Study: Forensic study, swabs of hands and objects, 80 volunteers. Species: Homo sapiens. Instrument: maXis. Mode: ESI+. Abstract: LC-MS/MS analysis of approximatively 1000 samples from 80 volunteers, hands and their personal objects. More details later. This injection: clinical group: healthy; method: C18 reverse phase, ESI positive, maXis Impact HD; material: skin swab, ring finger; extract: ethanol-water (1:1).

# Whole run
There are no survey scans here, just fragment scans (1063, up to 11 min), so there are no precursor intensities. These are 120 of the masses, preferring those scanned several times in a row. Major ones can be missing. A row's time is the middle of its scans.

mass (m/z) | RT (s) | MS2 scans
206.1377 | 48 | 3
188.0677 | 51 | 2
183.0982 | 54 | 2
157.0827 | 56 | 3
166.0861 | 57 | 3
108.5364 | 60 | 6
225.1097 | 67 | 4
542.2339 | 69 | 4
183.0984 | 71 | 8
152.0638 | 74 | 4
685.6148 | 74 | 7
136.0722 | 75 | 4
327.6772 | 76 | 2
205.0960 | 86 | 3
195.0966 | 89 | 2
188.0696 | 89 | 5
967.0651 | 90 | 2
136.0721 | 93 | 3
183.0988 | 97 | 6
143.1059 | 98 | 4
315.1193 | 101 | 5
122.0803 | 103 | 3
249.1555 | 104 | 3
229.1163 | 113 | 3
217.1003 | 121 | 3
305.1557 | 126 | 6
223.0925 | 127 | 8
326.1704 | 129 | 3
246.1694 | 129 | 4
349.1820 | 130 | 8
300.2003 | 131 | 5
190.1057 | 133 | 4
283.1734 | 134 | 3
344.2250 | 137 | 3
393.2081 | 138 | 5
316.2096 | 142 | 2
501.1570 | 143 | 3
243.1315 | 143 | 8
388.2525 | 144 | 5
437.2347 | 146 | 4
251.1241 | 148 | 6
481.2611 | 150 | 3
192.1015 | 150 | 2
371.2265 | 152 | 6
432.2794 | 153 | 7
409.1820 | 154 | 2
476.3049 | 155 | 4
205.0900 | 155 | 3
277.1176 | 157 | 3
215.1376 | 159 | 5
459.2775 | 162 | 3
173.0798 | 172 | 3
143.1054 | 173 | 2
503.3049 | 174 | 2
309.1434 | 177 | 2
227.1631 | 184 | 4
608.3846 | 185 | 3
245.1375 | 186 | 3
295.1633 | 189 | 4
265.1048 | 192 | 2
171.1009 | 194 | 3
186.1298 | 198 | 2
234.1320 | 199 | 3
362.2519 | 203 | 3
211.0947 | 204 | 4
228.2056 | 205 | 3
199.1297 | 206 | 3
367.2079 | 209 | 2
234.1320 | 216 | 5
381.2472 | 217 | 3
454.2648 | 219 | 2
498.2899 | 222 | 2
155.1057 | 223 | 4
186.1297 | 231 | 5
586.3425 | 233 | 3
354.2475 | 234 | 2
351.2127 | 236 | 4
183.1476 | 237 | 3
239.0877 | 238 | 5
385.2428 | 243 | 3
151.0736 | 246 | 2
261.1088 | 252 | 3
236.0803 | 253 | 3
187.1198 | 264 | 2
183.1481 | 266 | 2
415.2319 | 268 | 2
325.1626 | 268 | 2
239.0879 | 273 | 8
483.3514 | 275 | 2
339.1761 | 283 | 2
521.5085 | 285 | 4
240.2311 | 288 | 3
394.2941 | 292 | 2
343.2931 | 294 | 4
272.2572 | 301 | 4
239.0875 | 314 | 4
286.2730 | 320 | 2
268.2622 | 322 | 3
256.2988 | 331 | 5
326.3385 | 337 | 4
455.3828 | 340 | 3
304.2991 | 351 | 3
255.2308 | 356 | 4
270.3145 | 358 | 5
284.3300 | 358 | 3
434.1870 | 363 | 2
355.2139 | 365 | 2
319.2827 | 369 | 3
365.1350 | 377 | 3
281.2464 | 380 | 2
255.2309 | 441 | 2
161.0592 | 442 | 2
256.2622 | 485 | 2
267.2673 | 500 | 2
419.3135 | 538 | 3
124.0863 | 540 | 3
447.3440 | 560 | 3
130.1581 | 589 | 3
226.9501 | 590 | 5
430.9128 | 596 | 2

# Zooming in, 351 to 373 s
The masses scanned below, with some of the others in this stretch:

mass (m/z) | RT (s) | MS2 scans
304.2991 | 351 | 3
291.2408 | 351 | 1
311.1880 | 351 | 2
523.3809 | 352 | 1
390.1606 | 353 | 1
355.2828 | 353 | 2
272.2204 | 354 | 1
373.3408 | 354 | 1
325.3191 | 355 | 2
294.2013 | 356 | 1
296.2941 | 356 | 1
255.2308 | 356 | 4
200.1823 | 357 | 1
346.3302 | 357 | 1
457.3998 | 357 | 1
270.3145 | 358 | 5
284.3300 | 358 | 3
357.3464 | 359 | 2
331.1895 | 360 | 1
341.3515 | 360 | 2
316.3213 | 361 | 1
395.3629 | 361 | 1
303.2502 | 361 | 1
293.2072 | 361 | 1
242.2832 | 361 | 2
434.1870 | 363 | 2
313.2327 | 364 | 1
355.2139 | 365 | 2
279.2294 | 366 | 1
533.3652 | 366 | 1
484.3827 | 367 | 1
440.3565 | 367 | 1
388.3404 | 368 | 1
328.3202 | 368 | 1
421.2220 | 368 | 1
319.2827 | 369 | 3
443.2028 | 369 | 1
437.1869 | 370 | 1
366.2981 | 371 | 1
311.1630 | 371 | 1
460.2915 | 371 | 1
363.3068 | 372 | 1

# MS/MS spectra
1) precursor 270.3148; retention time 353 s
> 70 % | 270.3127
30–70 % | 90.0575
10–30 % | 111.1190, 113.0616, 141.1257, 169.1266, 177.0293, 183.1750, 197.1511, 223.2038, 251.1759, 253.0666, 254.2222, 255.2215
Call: Ion formula probably C18H40N+. Some main peaks are unassigned, so the spectrum may be mixed.

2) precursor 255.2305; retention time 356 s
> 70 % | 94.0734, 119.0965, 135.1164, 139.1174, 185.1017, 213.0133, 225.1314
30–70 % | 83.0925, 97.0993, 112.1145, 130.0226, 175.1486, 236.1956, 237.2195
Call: Mass differences fit H2O to 237.2195.

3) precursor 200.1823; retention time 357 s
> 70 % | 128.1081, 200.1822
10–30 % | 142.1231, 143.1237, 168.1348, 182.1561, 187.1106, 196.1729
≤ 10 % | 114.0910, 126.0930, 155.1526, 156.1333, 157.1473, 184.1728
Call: No annotation.

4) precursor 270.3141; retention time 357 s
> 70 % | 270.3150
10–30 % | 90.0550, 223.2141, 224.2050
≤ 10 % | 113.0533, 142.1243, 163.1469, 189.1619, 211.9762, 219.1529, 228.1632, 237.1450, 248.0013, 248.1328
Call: Ion formula probably C18H40N+.

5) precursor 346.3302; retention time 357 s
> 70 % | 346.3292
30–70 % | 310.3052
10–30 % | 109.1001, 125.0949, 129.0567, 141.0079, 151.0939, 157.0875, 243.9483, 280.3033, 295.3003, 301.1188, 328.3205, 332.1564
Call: Ion formula probably C20H44NO3+. Some main peaks are unassigned, so the spectrum may be mixed.

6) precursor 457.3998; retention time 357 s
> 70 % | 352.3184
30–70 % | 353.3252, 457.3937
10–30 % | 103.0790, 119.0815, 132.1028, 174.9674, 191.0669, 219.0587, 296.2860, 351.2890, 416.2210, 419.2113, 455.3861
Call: Ranked ion formulas (unconfirmed): C26H53N2O4+, score 0.15.

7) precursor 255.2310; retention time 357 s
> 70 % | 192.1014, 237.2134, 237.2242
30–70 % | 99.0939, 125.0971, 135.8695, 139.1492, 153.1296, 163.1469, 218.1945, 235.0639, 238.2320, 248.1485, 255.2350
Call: Unassigned.

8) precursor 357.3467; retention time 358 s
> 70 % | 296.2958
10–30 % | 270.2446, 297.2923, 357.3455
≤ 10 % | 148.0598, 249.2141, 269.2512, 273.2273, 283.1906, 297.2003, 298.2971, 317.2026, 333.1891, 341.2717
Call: Ion formula probably C21H45N2O2+. (p = 0.58).
Possible structures for C21H44N2O2 [M+H]+ (probability): 3-(hexadecanoylamino)-N,N-dimethylpropan-1-amine oxide, CCCCCCCCCCCCCCCC(=O)NCCC[N+](C)(C)[O-] (0.14); N-[3-(2-hydroxyethylamino)propyl]hexadecanamide, CCCCCCCCCCCCCCCC(=O)NCCCNCCO (0.04); something else (0.82)
Peaks: m/z 296.2958 C19H38NO+ (C2H7NO lost); m/z 357.3455 C21H45N2O2+ (precursor)

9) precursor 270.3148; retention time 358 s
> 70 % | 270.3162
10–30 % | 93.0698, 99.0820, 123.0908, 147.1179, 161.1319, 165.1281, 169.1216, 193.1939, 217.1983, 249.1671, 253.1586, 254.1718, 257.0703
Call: Ion formula probably C18H40N+. Some main peaks are unassigned, so the spectrum may be mixed.

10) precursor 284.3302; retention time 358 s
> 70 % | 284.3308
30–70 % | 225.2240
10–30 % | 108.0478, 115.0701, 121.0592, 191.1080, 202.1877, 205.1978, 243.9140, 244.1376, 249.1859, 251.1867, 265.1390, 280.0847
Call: Ion formula probably C19H42N+. Some main peaks are unassigned, so the spectrum may be mixed.

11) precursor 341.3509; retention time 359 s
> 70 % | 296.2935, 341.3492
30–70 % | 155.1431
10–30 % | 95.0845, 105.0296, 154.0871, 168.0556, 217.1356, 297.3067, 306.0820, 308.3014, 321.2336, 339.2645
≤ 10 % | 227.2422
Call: Ion formula C21H45N2O+; adduct and structure open. A better scan would help confirm this.

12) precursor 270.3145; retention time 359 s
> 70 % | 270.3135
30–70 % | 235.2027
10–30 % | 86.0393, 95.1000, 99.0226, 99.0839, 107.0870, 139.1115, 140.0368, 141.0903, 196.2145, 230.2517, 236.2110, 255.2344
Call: Ion formula probably C18H40N+. Some main peaks are unassigned, so the spectrum may be mixed.

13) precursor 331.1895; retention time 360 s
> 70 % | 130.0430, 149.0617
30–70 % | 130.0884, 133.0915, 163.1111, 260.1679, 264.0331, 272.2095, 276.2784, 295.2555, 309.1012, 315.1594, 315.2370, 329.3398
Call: Ion formula probably C20H27O4+. Some main peaks are unassigned, so the spectrum may be mixed.

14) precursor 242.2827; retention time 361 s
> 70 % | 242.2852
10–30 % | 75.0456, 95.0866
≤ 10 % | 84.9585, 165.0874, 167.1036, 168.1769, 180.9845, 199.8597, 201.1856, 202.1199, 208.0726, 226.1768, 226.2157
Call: Ion formula probably C16H36N+.

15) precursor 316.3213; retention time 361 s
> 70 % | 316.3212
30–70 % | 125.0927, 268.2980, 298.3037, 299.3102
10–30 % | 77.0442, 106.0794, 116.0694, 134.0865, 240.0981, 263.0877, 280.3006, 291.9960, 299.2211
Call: Ion formula probably C19H42NO2+. A better scan would help confirm this. Some main peaks are unassigned, so the spectrum may be mixed.

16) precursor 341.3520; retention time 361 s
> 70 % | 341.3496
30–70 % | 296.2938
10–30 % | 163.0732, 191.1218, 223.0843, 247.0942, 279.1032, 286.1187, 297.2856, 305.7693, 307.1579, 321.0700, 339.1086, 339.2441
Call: Ion formula probably C21H45N2O+. A better scan would help confirm this. Some main peaks are unassigned, so the spectrum may be mixed.

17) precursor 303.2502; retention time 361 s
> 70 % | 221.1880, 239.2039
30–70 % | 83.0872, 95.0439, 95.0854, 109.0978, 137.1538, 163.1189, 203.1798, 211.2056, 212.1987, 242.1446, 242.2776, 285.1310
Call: Ion formula C17H35O4+; adduct and structure open. A better scan would help confirm this. Some main peaks are unassigned, so the spectrum may be mixed.

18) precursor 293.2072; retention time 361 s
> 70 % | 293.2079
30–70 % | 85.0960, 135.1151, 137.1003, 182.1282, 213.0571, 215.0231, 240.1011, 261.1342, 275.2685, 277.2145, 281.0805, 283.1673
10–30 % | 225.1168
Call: Ion formula probably C16H30NaO3+. This ion alone may not settle the call. Some main peaks are unassigned, so the spectrum may be mixed.

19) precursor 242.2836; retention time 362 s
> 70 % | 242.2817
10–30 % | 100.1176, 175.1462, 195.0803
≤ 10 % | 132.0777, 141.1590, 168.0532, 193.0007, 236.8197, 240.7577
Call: Ion formula C16H36N+; adduct and structure open.

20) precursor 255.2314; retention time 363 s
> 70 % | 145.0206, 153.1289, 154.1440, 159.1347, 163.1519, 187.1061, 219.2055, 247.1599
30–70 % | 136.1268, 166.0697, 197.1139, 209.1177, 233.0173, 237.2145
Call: Ion formula probably C16H31O2+. Some main peaks are unassigned, so the spectrum may be mixed.

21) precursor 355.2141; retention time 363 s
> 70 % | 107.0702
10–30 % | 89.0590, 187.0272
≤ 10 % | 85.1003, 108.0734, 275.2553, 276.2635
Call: Likely 2-(2-dodecoxyethoxy)ethyl hydrogen sulfate, CCCCCCCCCCCCOCCOCCOS(=O)(=O)O or a close isomer (C16H34O6S, [M+H]+). (p = 0.74).
Peaks: m/z 89.0590 C4H9O2+; m/z 107.0702 C4H11O3+; m/z 187.0272 C4H11O6S+ (C12H24 lost); m/z 275.2553 C16H35O3+ (SO3 lost)

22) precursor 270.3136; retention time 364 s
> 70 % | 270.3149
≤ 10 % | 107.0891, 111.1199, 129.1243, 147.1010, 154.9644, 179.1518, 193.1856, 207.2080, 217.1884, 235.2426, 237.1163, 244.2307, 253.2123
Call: Ion formula probably C18H40N+. A better scan would help confirm this.

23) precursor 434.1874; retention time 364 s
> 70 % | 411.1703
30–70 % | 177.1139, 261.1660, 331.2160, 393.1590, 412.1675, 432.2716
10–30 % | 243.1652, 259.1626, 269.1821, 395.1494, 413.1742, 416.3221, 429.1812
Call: No confident match or formula.

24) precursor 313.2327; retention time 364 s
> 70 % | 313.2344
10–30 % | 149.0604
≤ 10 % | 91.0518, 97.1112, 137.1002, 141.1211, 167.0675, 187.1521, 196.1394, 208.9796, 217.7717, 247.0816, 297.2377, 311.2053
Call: Ion formula probably C16H34NaO4+. This ion alone may not settle the call.

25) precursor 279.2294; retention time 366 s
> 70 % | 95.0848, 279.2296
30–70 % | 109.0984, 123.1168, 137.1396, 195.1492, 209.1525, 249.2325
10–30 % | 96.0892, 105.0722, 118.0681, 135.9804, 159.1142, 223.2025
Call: Ion formula C18H31O2+; adduct and structure open. A better scan would help confirm this. Some main peaks are unassigned, so the spectrum may be mixed.

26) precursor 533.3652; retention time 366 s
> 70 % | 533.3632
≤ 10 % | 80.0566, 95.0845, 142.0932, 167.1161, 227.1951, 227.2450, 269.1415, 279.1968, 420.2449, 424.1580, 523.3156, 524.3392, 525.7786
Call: Ion formula C26H54NaO9+; adduct and structure open. This ion alone may not settle the call.

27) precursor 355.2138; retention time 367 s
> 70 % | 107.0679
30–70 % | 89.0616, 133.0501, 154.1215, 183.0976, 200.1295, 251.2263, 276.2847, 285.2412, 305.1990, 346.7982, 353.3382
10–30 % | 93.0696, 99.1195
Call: Ion formula probably C16H35O6S+. A better scan would help confirm this. Some main peaks are unassigned, so the spectrum may be mixed.

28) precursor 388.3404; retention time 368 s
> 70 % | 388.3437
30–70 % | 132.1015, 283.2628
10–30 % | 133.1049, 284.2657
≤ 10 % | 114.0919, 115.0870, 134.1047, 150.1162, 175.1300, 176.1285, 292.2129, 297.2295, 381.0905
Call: Ion formula probably C22H46NO4+. (p = 0.73). Class: Fatty Acyls.
Peaks: m/z 114.0919 C6H12NO+; m/z 132.1015 C6H14NO2+; m/z 176.1285 C8H18NO3+; m/z 283.2628 C18H35O2+ (C4H11NO2 lost); m/z 388.3437 C22H46NO4+ (precursor)

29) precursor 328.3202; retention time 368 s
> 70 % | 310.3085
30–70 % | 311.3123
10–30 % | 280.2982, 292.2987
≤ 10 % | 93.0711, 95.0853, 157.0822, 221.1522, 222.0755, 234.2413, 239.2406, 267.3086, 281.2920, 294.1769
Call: Ion C20H42NO2+, likely [M+H]+ of C20H41NO2; structure open. (p = 0.84).
Peaks: m/z 95.0853 C7H11+; m/z 280.2982 C19H38N+ (CH4O2 lost); m/z 292.2987 C20H38N+ (2 H2O lost); m/z 310.3085 C20H40NO+ (H2O lost)

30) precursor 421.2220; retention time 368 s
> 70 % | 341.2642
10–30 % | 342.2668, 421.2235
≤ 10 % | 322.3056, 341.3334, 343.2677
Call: [M+Na]+ of C18H38O7S; a weak lead is 2-[2-(2-dodecoxyethoxy)ethoxy]ethyl hydrogen sulfate, CCCCCCCCCCCCOCCOCCOCCOS(=O)(=O)O or something close to it. A better scan would help confirm this. (p = 0.65).
Peaks: m/z 341.2642 C18H38NaO4+ (SO3 lost); m/z 421.2235 C18H38NaO7S+ (precursor)

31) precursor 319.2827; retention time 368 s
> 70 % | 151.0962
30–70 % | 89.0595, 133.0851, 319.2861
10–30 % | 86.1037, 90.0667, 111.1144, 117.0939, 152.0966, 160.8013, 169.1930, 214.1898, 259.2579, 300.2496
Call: [M+H]+ of C18H38O4; a weak lead is Triethylene Glycol Monododecyl Ether, CCCCCCCCCCCCOCCOCCOCCO or something close to it. A better scan would help confirm this. (p = 0.54).
Possible structures for C18H38O4 [M+H]+ (probability): Triethylene Glycol Monododecyl Ether, CCCCCCCCCCCCOCCOCCOCCO (0.18); 2-[2-[2-(4-methylundecoxy)ethoxy]ethoxy]ethanol, CCCCCCCC(C)CCCOCCOCCOCCO (0.03); something else (0.79)
Peaks: m/z 151.0962 C6H15O4+ (C12H24 lost); m/z 319.2861 C18H39O4+ (precursor)

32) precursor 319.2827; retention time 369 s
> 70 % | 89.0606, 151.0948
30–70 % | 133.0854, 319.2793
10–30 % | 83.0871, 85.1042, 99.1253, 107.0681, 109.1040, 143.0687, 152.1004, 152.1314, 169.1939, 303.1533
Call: Small ions: 169.1939 C12H25+, 89.0606 C4H9O2+. Often a marker: 89.0606 (polyethylene glycol unit); isomers are possible.

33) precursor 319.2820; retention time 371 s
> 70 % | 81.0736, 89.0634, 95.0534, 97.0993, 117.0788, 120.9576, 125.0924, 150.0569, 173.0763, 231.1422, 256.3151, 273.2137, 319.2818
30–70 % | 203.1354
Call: Ion formula C18H39O4+; adduct and structure open. A better scan would help confirm this. Some main peaks are unassigned, so the spectrum may be mixed.

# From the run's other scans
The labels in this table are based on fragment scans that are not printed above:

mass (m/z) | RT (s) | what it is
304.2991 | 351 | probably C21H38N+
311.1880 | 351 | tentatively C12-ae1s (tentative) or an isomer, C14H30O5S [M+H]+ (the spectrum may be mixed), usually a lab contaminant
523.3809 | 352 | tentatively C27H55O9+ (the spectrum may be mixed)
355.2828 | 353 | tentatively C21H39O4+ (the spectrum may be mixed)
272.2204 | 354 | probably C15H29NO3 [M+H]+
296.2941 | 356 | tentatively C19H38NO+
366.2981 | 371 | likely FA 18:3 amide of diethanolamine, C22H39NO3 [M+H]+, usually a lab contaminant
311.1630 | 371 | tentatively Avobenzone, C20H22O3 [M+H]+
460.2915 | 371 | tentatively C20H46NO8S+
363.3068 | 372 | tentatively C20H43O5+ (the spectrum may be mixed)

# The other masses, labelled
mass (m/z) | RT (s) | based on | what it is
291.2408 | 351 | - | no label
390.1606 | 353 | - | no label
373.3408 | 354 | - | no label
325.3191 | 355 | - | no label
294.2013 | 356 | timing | probably [M+Na]+ of the molecule that gives 272.2204 (C15H29NO3)
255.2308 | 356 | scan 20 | tentatively C16H31O2+ (the spectrum may be mixed)
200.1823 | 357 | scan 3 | no label
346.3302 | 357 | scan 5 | tentatively C20H44NO3+ (the spectrum may be mixed)
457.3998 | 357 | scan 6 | no label
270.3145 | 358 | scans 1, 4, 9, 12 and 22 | tentatively C18H40N+ (the spectrum may be mixed)
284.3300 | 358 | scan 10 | tentatively C19H42N+ (the spectrum may be mixed)
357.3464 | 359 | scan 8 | tentatively C21H45N2O2+
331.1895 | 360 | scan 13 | tentatively C20H27O4+ (the spectrum may be mixed)
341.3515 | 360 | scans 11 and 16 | probably C21H45N2O+
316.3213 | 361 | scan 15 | tentatively C19H42NO2+ (the spectrum may be mixed)
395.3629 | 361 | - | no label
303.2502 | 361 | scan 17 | probably C17H35O4+ (the spectrum may be mixed)
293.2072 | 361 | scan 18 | tentatively C16H30NaO3+ (the spectrum may be mixed)
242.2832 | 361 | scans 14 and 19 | tentatively C16H36N+
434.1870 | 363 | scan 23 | no label
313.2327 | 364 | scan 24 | tentatively C16H34NaO4+
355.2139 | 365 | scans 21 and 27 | likely 2-(2-dodecoxyethoxy)ethyl hydrogen sulfate or an isomer, C16H34O6S [M+H]+, usually a lab contaminant
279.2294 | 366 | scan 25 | probably C18H31O2+ (the spectrum may be mixed)
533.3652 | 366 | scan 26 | probably C26H54NaO9+
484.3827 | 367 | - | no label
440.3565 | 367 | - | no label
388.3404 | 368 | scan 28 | tentatively C22H46NO4+
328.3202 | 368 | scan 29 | probably C20H41NO2 [M+H]+
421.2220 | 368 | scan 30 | tentatively 2-[2-(2-dodecoxyethoxy)ethoxy]ethyl hydrogen sulfate or an isomer, C18H38O7S [M+Na]+, usually a lab contaminant
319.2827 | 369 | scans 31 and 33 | tentatively Triethylene Glycol Monododecyl Ether or an isomer, C18H38O4 [M+H]+, usually a lab contaminant
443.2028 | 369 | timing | probably [M+2Na-H]+ of the molecule that gives 421.2220 (C18H38O7S), usually a lab contaminant
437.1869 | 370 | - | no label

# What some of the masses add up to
- At 354 s, 2 masses probably come from one molecule, C15H29NO3: 272.2204 [M+H]+ and 294.2013 [M+Na]+.
- At 368 s, 2 masses probably come from one molecule, tentatively 2-[2-(2-dodecoxyethoxy)ethoxy]ethyl hydrogen sulfate or an isomer (C18H38O7S), usually a lab contaminant: 421.2220 [M+Na]+ and 443.2028 [M+2Na-H]+.